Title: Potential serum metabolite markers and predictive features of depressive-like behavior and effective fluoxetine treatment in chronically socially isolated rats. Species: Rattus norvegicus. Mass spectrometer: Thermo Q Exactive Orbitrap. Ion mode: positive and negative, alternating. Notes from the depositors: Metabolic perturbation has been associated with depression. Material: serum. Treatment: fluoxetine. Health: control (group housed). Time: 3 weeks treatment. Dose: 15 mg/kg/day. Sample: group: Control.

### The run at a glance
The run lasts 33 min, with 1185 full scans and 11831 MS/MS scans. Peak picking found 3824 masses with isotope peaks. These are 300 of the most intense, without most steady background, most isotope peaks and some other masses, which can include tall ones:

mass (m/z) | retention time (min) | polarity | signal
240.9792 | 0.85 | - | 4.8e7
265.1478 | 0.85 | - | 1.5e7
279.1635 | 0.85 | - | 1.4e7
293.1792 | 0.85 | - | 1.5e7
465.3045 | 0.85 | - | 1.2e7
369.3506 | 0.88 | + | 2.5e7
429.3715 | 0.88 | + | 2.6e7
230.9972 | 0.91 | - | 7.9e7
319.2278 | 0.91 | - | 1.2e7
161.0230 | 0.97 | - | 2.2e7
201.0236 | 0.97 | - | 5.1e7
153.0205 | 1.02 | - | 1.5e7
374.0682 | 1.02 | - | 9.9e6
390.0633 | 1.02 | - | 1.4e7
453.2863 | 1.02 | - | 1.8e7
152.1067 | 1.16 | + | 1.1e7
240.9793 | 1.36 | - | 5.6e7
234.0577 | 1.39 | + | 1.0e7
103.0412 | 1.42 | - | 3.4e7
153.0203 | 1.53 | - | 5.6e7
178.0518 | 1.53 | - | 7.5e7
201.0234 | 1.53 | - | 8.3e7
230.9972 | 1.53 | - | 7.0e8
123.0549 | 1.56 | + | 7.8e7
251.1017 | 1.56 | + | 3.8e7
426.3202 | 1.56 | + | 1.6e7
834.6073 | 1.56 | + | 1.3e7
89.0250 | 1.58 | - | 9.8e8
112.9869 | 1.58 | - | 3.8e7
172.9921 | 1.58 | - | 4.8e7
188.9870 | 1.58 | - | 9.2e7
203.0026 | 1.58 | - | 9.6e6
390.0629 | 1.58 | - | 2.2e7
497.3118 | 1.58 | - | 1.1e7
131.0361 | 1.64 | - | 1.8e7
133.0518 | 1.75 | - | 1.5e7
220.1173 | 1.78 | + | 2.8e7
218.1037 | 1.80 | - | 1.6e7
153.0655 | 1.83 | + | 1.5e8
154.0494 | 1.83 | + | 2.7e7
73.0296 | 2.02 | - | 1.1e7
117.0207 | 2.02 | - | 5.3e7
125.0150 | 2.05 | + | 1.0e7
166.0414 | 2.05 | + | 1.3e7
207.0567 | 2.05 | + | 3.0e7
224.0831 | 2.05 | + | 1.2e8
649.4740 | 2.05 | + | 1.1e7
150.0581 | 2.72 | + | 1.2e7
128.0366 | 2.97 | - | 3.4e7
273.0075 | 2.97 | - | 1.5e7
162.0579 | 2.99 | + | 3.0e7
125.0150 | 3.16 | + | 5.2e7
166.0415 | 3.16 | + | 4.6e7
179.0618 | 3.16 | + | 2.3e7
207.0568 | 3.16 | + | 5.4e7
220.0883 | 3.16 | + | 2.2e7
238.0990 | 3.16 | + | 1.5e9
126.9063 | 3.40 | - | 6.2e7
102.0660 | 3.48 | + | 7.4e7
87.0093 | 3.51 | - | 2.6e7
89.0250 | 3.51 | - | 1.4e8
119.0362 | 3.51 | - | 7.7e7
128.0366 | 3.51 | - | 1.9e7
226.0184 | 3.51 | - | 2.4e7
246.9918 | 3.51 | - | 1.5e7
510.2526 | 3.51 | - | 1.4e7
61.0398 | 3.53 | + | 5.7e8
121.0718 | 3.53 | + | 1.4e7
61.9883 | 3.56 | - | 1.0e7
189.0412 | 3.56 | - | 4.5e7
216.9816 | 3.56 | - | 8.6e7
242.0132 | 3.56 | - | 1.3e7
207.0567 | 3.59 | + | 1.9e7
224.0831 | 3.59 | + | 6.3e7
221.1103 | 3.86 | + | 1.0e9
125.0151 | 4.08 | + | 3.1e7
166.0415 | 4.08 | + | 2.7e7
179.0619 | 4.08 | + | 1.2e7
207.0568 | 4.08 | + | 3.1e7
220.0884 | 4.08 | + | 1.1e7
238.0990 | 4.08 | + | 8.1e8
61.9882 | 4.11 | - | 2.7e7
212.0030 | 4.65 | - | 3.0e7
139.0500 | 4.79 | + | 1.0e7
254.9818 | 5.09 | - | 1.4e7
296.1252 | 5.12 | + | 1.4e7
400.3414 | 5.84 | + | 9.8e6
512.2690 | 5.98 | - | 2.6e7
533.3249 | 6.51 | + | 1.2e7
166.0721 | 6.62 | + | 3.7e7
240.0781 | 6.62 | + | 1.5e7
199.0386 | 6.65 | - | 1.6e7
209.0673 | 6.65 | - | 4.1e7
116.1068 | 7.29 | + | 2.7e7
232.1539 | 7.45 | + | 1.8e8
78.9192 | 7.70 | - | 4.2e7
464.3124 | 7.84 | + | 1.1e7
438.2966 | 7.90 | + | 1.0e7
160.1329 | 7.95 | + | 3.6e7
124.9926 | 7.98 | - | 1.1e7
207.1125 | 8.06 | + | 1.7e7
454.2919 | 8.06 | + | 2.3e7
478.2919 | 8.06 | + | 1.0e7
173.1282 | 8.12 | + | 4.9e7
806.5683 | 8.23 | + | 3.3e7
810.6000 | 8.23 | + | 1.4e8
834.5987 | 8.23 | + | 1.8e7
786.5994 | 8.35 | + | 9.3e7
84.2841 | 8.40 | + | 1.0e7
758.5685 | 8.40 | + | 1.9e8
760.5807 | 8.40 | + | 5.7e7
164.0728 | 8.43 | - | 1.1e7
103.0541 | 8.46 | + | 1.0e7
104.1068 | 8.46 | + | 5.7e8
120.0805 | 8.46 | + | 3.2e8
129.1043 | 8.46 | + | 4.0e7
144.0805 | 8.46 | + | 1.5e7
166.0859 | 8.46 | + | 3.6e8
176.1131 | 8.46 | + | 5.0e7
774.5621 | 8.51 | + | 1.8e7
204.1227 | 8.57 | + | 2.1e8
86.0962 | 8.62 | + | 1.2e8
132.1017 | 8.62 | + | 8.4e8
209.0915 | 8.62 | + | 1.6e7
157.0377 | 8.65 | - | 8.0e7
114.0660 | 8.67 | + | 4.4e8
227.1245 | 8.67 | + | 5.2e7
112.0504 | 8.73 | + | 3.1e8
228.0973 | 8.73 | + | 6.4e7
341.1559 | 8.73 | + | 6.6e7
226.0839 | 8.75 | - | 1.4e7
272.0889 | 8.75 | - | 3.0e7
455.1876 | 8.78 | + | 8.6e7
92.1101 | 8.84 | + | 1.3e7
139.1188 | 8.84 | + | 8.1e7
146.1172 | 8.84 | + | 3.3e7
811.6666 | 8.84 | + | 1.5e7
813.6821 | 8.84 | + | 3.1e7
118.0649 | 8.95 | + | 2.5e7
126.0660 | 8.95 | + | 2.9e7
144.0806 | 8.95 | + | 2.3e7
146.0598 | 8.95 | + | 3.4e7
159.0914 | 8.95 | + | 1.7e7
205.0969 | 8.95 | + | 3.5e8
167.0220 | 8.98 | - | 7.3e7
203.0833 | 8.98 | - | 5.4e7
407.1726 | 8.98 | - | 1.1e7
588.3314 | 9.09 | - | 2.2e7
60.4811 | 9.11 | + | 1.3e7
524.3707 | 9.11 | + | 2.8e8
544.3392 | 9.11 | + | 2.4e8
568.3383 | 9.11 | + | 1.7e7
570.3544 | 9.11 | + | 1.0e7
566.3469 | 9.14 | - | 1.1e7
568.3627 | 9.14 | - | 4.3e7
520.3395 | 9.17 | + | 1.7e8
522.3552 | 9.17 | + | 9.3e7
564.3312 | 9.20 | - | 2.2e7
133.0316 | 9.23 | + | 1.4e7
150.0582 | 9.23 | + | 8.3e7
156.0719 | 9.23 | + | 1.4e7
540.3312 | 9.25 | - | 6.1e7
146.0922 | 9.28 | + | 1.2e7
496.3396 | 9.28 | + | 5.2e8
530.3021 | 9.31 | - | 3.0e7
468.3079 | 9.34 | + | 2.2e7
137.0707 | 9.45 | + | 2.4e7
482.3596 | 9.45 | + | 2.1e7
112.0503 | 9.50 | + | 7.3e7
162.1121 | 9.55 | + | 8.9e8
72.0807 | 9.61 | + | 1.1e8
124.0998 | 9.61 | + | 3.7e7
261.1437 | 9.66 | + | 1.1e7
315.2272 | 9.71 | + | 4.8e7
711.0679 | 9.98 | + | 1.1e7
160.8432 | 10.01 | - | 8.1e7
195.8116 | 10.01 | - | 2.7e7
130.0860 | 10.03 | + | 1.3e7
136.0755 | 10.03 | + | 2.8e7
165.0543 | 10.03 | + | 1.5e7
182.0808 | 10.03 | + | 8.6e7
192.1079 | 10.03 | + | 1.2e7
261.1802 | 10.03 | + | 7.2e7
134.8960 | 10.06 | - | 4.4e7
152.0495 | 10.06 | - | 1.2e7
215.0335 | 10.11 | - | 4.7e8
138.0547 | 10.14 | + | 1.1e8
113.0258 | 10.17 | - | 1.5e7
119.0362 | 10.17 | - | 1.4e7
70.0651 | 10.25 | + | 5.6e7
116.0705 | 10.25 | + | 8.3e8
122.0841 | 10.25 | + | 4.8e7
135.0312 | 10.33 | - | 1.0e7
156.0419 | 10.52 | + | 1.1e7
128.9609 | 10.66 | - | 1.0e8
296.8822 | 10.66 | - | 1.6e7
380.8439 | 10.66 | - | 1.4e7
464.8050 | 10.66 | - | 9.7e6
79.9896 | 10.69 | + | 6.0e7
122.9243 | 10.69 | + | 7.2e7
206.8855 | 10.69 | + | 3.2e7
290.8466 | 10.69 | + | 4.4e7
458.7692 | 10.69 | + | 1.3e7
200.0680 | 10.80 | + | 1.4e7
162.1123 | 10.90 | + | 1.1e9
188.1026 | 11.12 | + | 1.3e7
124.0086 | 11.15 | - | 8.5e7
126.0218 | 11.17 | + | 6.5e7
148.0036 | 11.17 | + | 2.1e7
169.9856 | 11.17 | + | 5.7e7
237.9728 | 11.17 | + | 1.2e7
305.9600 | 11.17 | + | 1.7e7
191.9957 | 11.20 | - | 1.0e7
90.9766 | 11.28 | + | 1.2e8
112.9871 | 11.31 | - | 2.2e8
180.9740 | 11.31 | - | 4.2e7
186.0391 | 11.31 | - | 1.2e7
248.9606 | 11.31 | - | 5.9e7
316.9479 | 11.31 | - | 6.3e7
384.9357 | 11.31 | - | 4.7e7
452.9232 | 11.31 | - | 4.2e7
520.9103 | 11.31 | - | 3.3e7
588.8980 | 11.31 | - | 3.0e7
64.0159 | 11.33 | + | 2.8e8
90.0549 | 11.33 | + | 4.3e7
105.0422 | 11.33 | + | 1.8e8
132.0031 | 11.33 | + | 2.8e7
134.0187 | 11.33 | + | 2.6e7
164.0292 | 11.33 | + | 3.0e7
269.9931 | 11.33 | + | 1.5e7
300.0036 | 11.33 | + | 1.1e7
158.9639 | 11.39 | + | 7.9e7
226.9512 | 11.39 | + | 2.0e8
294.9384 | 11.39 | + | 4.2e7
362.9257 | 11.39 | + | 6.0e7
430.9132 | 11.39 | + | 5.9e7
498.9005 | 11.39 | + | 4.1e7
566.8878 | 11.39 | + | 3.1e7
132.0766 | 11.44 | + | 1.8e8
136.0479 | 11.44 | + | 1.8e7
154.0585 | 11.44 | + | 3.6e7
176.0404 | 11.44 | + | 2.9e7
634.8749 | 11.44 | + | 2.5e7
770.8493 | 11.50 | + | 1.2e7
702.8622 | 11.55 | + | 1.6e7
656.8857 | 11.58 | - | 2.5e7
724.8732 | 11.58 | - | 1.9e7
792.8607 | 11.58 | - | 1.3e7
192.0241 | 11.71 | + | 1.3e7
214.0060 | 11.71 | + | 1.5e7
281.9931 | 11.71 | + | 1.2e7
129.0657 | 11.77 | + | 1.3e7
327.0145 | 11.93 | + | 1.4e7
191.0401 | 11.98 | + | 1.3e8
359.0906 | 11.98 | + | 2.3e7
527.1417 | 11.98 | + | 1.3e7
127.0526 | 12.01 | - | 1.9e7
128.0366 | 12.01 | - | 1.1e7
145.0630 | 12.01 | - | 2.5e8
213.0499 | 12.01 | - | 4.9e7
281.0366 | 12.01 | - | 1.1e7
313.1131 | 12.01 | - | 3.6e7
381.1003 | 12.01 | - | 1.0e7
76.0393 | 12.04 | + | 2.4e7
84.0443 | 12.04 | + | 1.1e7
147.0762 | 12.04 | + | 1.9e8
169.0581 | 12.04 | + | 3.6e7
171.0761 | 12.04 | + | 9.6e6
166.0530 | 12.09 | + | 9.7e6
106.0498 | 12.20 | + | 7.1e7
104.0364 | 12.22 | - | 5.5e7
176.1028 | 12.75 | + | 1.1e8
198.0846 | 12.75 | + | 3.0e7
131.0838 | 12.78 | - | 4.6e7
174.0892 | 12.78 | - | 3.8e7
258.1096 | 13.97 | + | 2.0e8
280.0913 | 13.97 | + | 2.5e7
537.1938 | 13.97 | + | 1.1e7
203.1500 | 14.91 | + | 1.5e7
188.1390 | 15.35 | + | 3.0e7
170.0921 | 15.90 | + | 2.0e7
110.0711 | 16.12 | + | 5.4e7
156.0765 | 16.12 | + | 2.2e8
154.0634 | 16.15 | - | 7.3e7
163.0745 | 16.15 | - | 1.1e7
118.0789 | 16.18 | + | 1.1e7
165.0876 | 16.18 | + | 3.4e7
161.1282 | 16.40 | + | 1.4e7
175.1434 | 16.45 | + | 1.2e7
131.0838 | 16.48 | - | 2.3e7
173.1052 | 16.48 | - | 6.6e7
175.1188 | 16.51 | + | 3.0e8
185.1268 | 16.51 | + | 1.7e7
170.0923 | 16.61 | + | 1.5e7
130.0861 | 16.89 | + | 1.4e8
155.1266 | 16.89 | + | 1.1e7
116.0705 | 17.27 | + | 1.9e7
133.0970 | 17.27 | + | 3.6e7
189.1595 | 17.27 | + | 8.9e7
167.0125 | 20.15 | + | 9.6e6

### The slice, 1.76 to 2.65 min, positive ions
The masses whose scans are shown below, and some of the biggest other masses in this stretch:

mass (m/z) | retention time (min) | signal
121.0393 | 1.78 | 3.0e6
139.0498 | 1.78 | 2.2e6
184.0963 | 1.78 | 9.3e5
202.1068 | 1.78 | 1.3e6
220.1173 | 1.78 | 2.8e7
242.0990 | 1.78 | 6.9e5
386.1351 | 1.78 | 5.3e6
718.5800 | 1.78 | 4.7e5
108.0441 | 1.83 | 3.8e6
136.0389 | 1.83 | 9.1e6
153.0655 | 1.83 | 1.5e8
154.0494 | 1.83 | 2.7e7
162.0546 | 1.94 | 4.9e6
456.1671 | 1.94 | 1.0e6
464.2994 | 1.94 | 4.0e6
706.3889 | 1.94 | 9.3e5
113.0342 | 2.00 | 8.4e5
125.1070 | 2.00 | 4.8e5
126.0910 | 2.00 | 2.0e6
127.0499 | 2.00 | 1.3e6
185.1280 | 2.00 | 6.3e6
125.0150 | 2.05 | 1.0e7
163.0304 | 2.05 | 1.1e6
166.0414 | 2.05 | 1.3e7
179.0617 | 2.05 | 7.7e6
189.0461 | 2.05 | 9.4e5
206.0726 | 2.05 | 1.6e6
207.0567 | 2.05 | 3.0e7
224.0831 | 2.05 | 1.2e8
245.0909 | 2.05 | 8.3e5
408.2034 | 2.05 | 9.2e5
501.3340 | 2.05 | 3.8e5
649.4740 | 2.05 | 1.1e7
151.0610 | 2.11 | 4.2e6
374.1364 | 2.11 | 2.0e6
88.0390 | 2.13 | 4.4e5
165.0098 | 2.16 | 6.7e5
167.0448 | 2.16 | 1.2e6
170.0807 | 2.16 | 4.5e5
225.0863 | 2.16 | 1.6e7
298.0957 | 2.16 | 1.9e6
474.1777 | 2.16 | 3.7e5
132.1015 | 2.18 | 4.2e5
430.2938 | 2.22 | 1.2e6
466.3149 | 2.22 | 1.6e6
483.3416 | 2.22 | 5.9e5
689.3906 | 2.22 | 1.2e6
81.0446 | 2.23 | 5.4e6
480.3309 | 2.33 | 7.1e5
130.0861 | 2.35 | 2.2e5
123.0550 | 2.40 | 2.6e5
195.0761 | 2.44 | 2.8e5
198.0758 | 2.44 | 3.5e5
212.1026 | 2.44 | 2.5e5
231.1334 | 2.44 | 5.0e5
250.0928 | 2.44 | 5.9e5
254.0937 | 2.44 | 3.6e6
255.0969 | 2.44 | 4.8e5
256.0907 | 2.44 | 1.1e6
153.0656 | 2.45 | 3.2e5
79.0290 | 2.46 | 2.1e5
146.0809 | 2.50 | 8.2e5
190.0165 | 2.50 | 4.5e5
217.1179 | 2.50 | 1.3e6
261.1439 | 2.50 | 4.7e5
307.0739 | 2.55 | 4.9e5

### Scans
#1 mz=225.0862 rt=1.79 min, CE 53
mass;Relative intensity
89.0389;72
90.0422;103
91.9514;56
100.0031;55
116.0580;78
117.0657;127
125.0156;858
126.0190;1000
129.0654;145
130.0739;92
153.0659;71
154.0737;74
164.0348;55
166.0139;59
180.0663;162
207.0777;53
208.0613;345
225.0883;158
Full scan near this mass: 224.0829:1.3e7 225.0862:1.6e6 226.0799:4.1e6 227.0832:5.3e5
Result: Composition C12H15ClNO+; not identified further. The selected precursor is its M+1 isotope peak.

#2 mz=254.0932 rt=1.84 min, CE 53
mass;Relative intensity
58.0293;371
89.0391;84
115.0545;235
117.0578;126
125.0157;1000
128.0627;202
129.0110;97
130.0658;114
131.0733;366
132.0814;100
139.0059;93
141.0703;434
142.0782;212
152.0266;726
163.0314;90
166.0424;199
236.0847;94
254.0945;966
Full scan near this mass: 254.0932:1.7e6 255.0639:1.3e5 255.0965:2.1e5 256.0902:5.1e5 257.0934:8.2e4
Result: Ion C13H17ClNO2+, likely [M+H]+ of C13H16ClNO2; structure open.
Assigned peaks:
m/z 254.0945 C13H17ClNO2+ (precursor)
m/z 236.0847 C13H15ClNO+ loss of H2O
m/z 166.0424 C9H9ClN+ loss of C4H8O2
m/z 163.0314 C10H8Cl+ loss of C3H9NO2
m/z 152.0266 C8H7ClN+
m/z 142.0782 C11H10+•
m/z 141.0703 C11H9+
m/z 132.0814 C9H10N+
m/z 131.0733 C9H9N+•
m/z 130.0658 C9H8N+
m/z 129.0110 C6H6ClO+
m/z 128.0627 C10H8+•
m/z 125.0157 C7H6Cl+
m/z 117.0578 C8H7N+•
m/z 115.0545 C9H7+
m/z 89.0391 C7H5+
m/z 58.0293 C2H4NO+
Ranked candidates for C13H16ClNO2 [M+H]+:
Cyclohexanone, 2-(2-chlorophenyl)-6-hydroxy-2-(methylamino), CNC1(c2ccccc2Cl)CCCC(O)C1=O: 0.12
not listed: 0.88

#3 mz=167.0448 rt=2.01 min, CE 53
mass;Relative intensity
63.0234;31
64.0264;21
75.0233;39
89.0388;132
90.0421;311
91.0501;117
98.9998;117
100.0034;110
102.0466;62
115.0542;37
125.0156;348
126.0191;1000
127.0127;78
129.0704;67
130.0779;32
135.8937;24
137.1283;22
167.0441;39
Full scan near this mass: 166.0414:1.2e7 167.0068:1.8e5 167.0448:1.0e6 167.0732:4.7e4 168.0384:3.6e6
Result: Composition C9H9ClN+; not identified further. The selected precursor is its M+1 isotope peak.

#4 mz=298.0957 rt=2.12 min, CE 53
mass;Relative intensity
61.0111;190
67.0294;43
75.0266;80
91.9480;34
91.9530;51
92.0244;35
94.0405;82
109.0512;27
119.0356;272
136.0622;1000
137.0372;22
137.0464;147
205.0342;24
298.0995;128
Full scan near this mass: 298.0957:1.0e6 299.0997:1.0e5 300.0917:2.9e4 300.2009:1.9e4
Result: Neutral formula C11H15N5O3S ([M+H]+); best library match 5'-methylthioadenosine, SMILES CSCC1OC(n2cnc3c(N)ncnc32)C(O)C1O. Regioisomers cannot be ruled out by MS2.
Assigned peaks:
m/z 298.0995 C11H16N5O3S+ (precursor)
m/z 137.0464 C5H5N4O+
m/z 136.0622 C5H6N5+ protonated adenine
m/z 119.0356 C5H3N4+
m/z 109.0512 C4H5N4+
m/z 94.0405 C4H4N3+
m/z 92.0244 C4H2N3+
m/z 75.0266 C3H7S+
m/z 67.0294 C3H3N2+
m/z 61.0111 C2H5S+

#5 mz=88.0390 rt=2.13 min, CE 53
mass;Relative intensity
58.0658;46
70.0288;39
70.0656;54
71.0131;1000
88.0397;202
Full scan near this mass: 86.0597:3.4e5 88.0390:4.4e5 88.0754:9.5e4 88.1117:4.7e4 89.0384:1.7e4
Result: Composition C3H6NO2+; not identified further.
Assigned peaks:
m/z 88.0397 C3H6NO2+ (precursor)
m/z 71.0131 C3H3O2+ loss of NH3

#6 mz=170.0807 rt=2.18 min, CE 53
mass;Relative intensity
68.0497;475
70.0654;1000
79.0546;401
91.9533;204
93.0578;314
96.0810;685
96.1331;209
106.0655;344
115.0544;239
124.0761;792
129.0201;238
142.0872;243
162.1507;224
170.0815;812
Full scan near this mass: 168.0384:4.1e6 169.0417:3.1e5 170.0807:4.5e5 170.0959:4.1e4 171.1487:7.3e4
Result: Composition C8H12NO3+; not identified further.
Assigned peaks:
m/z 170.0815 C8H12NO3+ (precursor)
m/z 142.0872 C7H12NO2+ loss of CO
m/z 124.0761 C7H10NO+ loss of CH2O2
m/z 106.0655 C7H8N+ loss of CH2O2 + H2O
m/z 96.0810 C6H10N+ loss of C2H2O3
m/z 93.0578 C6H7N+•
m/z 79.0546 C6H7+ loss of C2H5NO3
m/z 70.0654 C4H8N+
m/z 68.0497 C4H6N+

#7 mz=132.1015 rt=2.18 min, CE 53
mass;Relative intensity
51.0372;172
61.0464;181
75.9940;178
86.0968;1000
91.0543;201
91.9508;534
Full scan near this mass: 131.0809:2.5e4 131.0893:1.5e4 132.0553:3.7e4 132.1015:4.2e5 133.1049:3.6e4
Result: Ion C6H14NO2+, likely [M+H]+ of C6H13NO2; structure open. Some main peaks are unassigned, so the spectrum may be mixed.

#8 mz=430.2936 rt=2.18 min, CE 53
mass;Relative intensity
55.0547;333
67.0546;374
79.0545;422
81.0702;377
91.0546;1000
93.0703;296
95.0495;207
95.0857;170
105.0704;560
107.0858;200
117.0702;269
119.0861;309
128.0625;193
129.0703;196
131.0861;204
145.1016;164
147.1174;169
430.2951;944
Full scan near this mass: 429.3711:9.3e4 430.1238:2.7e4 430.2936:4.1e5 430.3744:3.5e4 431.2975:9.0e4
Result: Ion formula probably C26H40NO4+.
Assigned peaks:
m/z 430.2951 C26H40NO4+ (precursor)
m/z 147.1174 C11H15+
m/z 145.1016 C11H13+
m/z 131.0861 C10H11+
m/z 129.0703 C10H9+
m/z 128.0625 C10H8+•
m/z 119.0861 C9H11+
m/z 117.0702 C9H9+
m/z 107.0858 C8H11+
m/z 105.0704 C8H9+
m/z 95.0857 C7H11+
m/z 95.0495 C6H7O+
m/z 93.0703 C7H9+
m/z 91.0546 C7H7+
m/z 81.0702 C6H9+
m/z 79.0545 C6H7+
m/z 67.0546 C5H7+
m/z 55.0547 C4H7+

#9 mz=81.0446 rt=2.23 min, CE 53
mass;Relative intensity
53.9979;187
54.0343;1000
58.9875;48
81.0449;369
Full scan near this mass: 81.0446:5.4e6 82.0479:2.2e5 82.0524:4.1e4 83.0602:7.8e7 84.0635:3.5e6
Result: Composition C4H5N2+; not identified further.
Assigned peaks:
m/z 81.0449 C4H5N2+ (precursor)
m/z 54.0343 C3H4N+ loss of HCN
Ranked candidates for C4H4N2 [M+H]+:
Pyrimidine, c1cncnc1: 0.07
Pyrazine, c1cnccn1: 0.07
not listed: 0.86

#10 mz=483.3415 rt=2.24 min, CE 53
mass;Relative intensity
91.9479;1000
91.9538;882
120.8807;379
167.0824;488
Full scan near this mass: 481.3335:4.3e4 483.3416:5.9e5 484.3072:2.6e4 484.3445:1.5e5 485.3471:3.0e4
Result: Ion formula probably C26H47N2O6+. Another ion of the same compound would help confirm this. Some main peaks are unassigned, so the spectrum may be mixed.

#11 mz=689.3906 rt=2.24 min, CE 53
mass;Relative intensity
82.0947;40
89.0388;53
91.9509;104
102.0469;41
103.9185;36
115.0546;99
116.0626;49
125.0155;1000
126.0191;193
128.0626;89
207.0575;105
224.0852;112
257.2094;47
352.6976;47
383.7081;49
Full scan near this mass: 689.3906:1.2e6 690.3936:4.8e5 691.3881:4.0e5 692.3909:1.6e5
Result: Unassigned.

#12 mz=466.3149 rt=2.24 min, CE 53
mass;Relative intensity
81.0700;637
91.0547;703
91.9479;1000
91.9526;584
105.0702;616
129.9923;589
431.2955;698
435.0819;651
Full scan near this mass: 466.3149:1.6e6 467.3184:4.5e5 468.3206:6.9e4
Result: Ion formula probably C26H44NO6+. A better scan would help confirm this. Some main peaks are unassigned, so the spectrum may be mixed.

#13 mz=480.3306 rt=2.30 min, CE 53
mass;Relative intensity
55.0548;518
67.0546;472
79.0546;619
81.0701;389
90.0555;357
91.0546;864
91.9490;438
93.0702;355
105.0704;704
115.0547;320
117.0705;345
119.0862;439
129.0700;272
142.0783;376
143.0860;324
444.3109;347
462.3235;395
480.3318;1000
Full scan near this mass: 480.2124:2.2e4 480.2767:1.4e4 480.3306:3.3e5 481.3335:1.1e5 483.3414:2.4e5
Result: Ion C27H46NO6+, likely [M+H]+ of C27H45NO6; structure open. Class: Steroids and steroid derivatives.
Assigned peaks:
m/z 480.3318 C27H46NO6+ (precursor)
m/z 462.3235 C27H44NO5+ loss of H2O
m/z 444.3109 C27H42NO4+ loss of 2 H2O
m/z 143.0860 C11H11+
m/z 142.0783 C11H10+•
m/z 129.0700 C10H9+
m/z 119.0862 C9H11+
m/z 117.0705 C9H9+
m/z 115.0547 C9H7+
m/z 105.0704 C8H9+
m/z 93.0702 C7H9+
m/z 91.0546 C7H7+
m/z 90.0555 C3H8NO2+
m/z 81.0701 C6H9+
m/z 79.0546 C6H7+
m/z 67.0546 C5H7+
m/z 55.0548 C4H7+

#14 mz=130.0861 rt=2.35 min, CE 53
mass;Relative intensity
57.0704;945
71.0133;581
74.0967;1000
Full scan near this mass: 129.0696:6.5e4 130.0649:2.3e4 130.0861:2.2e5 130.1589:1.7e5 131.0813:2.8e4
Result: Composition C6H12NO2+; not identified further.
Assigned peaks:
m/z 74.0967 C4H12N+ loss of C2O2
m/z 71.0133 C3H3O2+ loss of C3H9N
m/z 57.0704 C4H9+ loss of C2H3NO2

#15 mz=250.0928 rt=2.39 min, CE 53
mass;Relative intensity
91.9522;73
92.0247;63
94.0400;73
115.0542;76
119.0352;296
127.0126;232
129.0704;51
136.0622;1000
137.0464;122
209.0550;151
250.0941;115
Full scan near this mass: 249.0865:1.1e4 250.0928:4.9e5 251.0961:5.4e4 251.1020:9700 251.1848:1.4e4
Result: Ion C10H12N5O3+, likely [M+H]+ of C10H11N5O3; structure open.
Assigned peaks:
m/z 250.0941 C10H12N5O3+ (precursor)
m/z 209.0550 C7H7N5O3+•
m/z 137.0464 C5H5N4O+
m/z 136.0622 C5H6N5+
m/z 119.0352 C5H3N4+
m/z 94.0400 C4H4N3+
m/z 92.0247 C4H2N3+
Ranked candidates for C10H11N5O3 [M+H]+:
Nc1ncnc2c1ncn2C1C=C(O)C(CO)O1 (in silico): 0.13
Nc1ncnc2c1ncn2C1OC(CO)C=C1O: 0.11
Nc1ncnc2c1ncn2C1OC(CO)C2OC21: 0.07
not listed: 0.69

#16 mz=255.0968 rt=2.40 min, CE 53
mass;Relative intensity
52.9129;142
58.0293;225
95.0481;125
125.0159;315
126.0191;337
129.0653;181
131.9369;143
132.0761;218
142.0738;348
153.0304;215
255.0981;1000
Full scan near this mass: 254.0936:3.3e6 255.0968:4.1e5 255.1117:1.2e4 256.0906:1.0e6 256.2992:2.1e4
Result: Ion formula probably C13H17ClNO2+. The selected precursor is its M+1 isotope peak.

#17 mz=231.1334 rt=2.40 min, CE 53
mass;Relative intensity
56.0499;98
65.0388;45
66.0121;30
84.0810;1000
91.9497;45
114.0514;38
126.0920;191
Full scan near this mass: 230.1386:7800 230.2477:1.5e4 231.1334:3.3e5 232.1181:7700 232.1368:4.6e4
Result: Likely N,N'-Diacetyl-lysine, CC(=O)NCCCCC(NC(C)=O)C(=O)O (C10H18N2O4, [M+H]+).
Assigned peaks:
m/z 126.0920 C7H12NO+
m/z 84.0810 C5H10N+
m/z 65.0388 C5H5+
m/z 56.0499 C3H6N+
Ranked candidates for C10H18N2O4 [M+H]+:
N,N'-Diacetyl-lysine, CC(=O)NCCCCC(NC(C)=O)C(=O)O: 0.73
not listed: 0.27

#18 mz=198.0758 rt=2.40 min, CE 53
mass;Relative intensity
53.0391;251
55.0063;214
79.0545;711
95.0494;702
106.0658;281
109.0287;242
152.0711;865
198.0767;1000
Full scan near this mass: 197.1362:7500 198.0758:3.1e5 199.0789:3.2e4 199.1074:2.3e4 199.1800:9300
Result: Ion C9H12NO4+, likely [M+H]+ of C9H11NO4; structure open.
Assigned peaks:
m/z 198.0767 C9H12NO4+ (precursor)
m/z 152.0711 C8H10NO2+ loss of CH2O2
m/z 109.0287 C6H5O2+ loss of C3H7NO2
m/z 106.0658 C7H8N+ loss of C2H4O4
m/z 95.0494 C6H7O+
m/z 79.0545 C6H7+
m/z 53.0391 C4H5+
Ranked candidates for C9H11NO4 [M+H]+:
dopa, NC(Cc1ccc(O)c(O)c1)C(=O)O: 0.07
2-(4-hydroxy-3,5-dimethyl-6-oxo-1H-pyridin-2-yl)acetic acid, Cc1c(O)nc(CC(=O)O)c(C)c1O: 0.05
CC=C1C=C(C(=O)O)NC(C(=O)O)C1 (in silico): 0.04
not listed: 0.84

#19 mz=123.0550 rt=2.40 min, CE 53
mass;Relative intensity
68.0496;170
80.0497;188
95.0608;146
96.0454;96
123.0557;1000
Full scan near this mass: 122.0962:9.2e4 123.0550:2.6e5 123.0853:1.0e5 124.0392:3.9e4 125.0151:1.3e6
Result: Ion C6H7N2O+, likely [M+H]+ of C6H6N2O; structure open.
Assigned peaks:
m/z 123.0557 C6H7N2O+ (precursor)
m/z 96.0454 C5H6NO+ loss of HCN
m/z 95.0608 C5H7N2+ loss of CO
m/z 80.0497 C5H6N+ loss of HNCO
m/z 68.0496 C4H6N+ loss of C2HNO
Ranked candidates for C6H6N2O [M+H]+:
Nicotinamide, NC(=O)c1cccnc1: 0.34
Isonicotinamide, NC(=O)c1ccncc1: 0.06
not listed: 0.60

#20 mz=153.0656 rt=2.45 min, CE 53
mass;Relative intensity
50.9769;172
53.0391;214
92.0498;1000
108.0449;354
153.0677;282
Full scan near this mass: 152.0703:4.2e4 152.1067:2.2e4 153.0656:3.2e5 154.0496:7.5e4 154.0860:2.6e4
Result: Composition C7H9N2O2+; not identified further. May be an in-source fragment.
Assigned peaks:
m/z 153.0677 C7H9N2O2+ (precursor)
m/z 108.0449 C6H6NO+ loss of CH3NO
m/z 92.0498 C6H6N+ loss of CH3NO2
m/z 53.0391 C4H5+

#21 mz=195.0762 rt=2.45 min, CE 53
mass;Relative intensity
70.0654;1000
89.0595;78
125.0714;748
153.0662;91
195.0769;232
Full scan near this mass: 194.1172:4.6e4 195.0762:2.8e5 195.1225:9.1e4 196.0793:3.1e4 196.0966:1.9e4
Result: Tentatively O=C(O)CC1NC(=O)C2CCCN2C1=O or a related isomer (C9H12N2O4, [M+H-H2O]+).
Assigned peaks:
m/z 195.0769 C9H11N2O3+ (precursor)
m/z 153.0662 C7H9N2O2+ loss of C2H2O
m/z 125.0714 C6H9N2O+ loss of C3H2O2
m/z 70.0654 C4H8N+

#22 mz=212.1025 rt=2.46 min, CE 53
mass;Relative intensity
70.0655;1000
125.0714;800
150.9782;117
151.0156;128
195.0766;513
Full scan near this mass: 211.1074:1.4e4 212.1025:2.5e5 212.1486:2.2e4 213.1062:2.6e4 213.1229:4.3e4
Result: Ion C9H14N3O3+, likely [M+H]+ of C9H13N3O3; structure open.
Assigned peaks:
m/z 195.0766 C9H11N2O3+ loss of NH3
m/z 125.0714 C6H9N2O+ loss of C3H5NO2
m/z 70.0655 C4H8N+
Ranked candidates for C9H13N3O3 [M+H]+:
NC(=O)CC1NC(=O)C2CCCN2C1=O (in silico): 0.12
not listed: 0.88

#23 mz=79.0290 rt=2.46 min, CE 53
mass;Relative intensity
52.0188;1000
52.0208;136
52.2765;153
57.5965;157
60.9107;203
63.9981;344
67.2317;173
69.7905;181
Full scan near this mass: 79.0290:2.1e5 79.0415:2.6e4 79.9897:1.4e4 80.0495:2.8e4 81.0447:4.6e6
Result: Ion C4H3N2+, likely [M+H]+ of C4H2N2; structure open. Some main peaks are unassigned, so the spectrum may be mixed.

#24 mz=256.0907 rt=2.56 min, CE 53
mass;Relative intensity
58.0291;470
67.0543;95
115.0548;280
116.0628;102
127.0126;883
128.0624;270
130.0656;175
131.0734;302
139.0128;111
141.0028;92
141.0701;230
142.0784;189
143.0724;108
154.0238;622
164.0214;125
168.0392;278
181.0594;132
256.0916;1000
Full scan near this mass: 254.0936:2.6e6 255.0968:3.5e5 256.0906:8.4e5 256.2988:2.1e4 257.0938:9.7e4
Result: Ion formula probably C13H17ClNO2+. The selected precursor is its M+2 isotope peak.

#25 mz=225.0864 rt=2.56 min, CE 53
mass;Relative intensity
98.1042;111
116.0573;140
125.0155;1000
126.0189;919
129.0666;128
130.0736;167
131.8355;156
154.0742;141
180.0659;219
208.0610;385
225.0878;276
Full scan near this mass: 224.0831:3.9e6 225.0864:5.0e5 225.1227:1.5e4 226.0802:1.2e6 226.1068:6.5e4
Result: Composition C12H15ClNO+; not identified further. The selected precursor is its M+1 isotope peak.

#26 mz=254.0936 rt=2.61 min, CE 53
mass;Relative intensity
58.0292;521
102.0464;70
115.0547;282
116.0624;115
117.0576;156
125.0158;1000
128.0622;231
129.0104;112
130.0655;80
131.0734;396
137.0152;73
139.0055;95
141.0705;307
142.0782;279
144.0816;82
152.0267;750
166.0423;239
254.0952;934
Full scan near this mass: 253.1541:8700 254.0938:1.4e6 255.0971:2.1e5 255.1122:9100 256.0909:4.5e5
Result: Ion C13H17ClNO2+, likely [M+H]+ of C13H16ClNO2; structure open.
Assigned peaks:
m/z 254.0952 C13H17ClNO2+ (precursor)
m/z 166.0423 C9H9ClN+ loss of C4H8O2
m/z 152.0267 C8H7ClN+
m/z 142.0782 C11H10+•
m/z 141.0705 C11H9+
m/z 137.0152 C8H6Cl+
m/z 131.0734 C9H9N+•
m/z 130.0655 C9H8N+
m/z 129.0104 C6H6ClO+
m/z 128.0622 C10H8+•
m/z 125.0158 C7H6Cl+
m/z 117.0576 C8H7N+•
m/z 116.0624 C9H8+•
m/z 115.0547 C9H7+
m/z 58.0292 C2H4NO+
Ranked candidates for C13H16ClNO2 [M+H]+:
Cyclohexanone, 2-(2-chlorophenyl)-6-hydroxy-2-(methylamino), CNC1(c2ccccc2Cl)CCCC(O)C1=O: 0.10
not listed: 0.90

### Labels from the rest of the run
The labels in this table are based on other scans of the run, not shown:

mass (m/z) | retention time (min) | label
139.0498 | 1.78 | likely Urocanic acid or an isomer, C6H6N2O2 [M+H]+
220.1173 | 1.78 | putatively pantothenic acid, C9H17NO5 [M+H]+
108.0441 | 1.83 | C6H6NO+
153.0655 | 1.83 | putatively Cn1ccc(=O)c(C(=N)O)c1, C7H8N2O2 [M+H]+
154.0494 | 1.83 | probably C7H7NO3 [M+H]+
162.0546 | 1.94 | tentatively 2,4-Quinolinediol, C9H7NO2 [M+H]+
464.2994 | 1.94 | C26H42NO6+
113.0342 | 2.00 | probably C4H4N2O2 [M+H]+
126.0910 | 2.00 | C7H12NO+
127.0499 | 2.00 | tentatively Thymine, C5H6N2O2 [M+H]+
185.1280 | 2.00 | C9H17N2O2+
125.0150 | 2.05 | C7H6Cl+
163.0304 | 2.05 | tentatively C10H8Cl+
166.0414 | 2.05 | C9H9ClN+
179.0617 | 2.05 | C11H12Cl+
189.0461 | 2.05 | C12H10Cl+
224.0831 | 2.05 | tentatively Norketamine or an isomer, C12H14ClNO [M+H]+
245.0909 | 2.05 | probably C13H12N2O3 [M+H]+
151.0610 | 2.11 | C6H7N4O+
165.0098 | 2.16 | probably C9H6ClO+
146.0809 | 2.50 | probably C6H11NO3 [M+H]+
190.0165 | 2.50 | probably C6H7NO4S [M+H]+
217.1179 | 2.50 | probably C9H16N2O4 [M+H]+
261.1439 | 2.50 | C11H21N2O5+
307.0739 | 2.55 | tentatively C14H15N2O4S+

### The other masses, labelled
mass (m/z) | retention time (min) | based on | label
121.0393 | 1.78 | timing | probably [M+H-H2O]+ of the molecule that gives 139.0498 (likely Urocanic acid or an isomer)
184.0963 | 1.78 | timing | probably [M+H-2H2O]+ of the molecule that gives 220.1173 (putatively pantothenic acid)
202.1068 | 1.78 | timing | probably [M+H-H2O]+ of the molecule that gives 220.1173 (putatively pantothenic acid)
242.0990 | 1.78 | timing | probably [M+Na]+ of the molecule that gives 220.1173 (putatively pantothenic acid)
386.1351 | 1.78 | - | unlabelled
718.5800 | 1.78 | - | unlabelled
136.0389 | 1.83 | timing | probably [M+H-NH3]+ of the molecule that gives 153.0655 (putatively Cn1ccc(=O)c(C(=N)O)c1)
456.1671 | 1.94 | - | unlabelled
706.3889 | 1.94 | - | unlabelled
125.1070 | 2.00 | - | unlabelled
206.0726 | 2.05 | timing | probably [M+H-H2O]+ of the molecule that gives 224.0831 (tentatively Norketamine or an isomer)
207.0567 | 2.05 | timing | probably [M+H-NH3]+ of the molecule that gives 224.0831 (tentatively Norketamine or an isomer)
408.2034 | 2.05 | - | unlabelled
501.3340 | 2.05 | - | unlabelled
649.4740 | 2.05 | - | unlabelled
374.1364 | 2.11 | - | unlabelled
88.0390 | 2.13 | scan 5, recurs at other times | C3H6NO2+ (perhaps background, or a peak's tail)
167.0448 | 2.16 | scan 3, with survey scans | probably an isotope peak of 166.0414
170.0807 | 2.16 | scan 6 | C8H12NO3+
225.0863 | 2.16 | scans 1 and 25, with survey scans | probably an isotope peak of 224.0831
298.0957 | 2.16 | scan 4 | putatively 5'-methylthioadenosine, C11H15N5O3S [M+H]+
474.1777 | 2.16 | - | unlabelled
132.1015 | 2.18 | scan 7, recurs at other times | probably C6H13NO2 [M+H]+ (the spectrum may be mixed) (perhaps background, or a peak's tail)
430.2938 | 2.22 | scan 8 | tentatively C26H40NO4+
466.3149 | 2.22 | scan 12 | tentatively C26H44NO6+ (the spectrum may be mixed)
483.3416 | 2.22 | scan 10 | tentatively C26H47N2O6+ (the spectrum may be mixed)
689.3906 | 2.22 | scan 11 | unlabelled
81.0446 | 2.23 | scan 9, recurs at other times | C4H5N2+ (perhaps background, or a peak's tail)
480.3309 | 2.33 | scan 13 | probably C27H45NO6 [M+H]+
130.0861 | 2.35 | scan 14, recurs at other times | C6H12NO2+ (perhaps background, or a peak's tail)
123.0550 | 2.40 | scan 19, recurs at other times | probably C6H6N2O [M+H]+ (perhaps background, or a peak's tail)
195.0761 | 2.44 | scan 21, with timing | tentatively O=C(O)CC1NC(=O)C2CCCN2C1=O or an isomer, C9H12N2O4 [M+H-H2O]+, though it may just be [M+H-NH3]+ of the molecule that gives 212.1026 (C9H13N3O3)
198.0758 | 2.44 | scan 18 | probably C9H11NO4 [M+H]+
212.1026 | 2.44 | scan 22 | probably C9H13N3O3 [M+H]+
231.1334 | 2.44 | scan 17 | likely N,N'-Diacetyl-lysine, C10H18N2O4 [M+H]+
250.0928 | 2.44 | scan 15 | probably C10H11N5O3 [M+H]+
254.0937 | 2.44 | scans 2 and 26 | probably C13H16ClNO2 [M+H]+
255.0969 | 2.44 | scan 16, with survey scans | probably an isotope peak of 254.0937
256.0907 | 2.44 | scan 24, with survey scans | probably an isotope peak of 254.0937
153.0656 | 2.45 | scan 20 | C7H9N2O2+
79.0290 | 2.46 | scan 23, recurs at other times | probably C4H2N2 [M+H]+ (the spectrum may be mixed) (perhaps background, or a peak's tail)

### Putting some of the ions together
- At 1.78 min, 4 masses probably come from one molecule, putatively pantothenic acid (C9H17NO5): 220.1173 [M+H]+, 242.0990 [M+Na]+, 202.1068 [M+H-H2O]+ and 184.0963 [M+H-2H2O]+.
- At 1.78 min, 2 masses probably come from one molecule, likely Urocanic acid or an isomer (C6H6N2O2): 139.0498 [M+H]+ and 121.0393 [M+H-H2O]+.
- At 1.83 min, 2 masses probably come from one molecule, putatively Cn1ccc(=O)c(C(=N)O)c1 (C7H8N2O2): 153.0655 [M+H]+ and 136.0389 [M+H-NH3]+.
- At 2.05 min, 3 masses probably come from one molecule, tentatively Norketamine or an isomer (C12H14ClNO): 224.0831 [M+H]+, 206.0726 [M+H-H2O]+ and 207.0567 [M+H-NH3]+.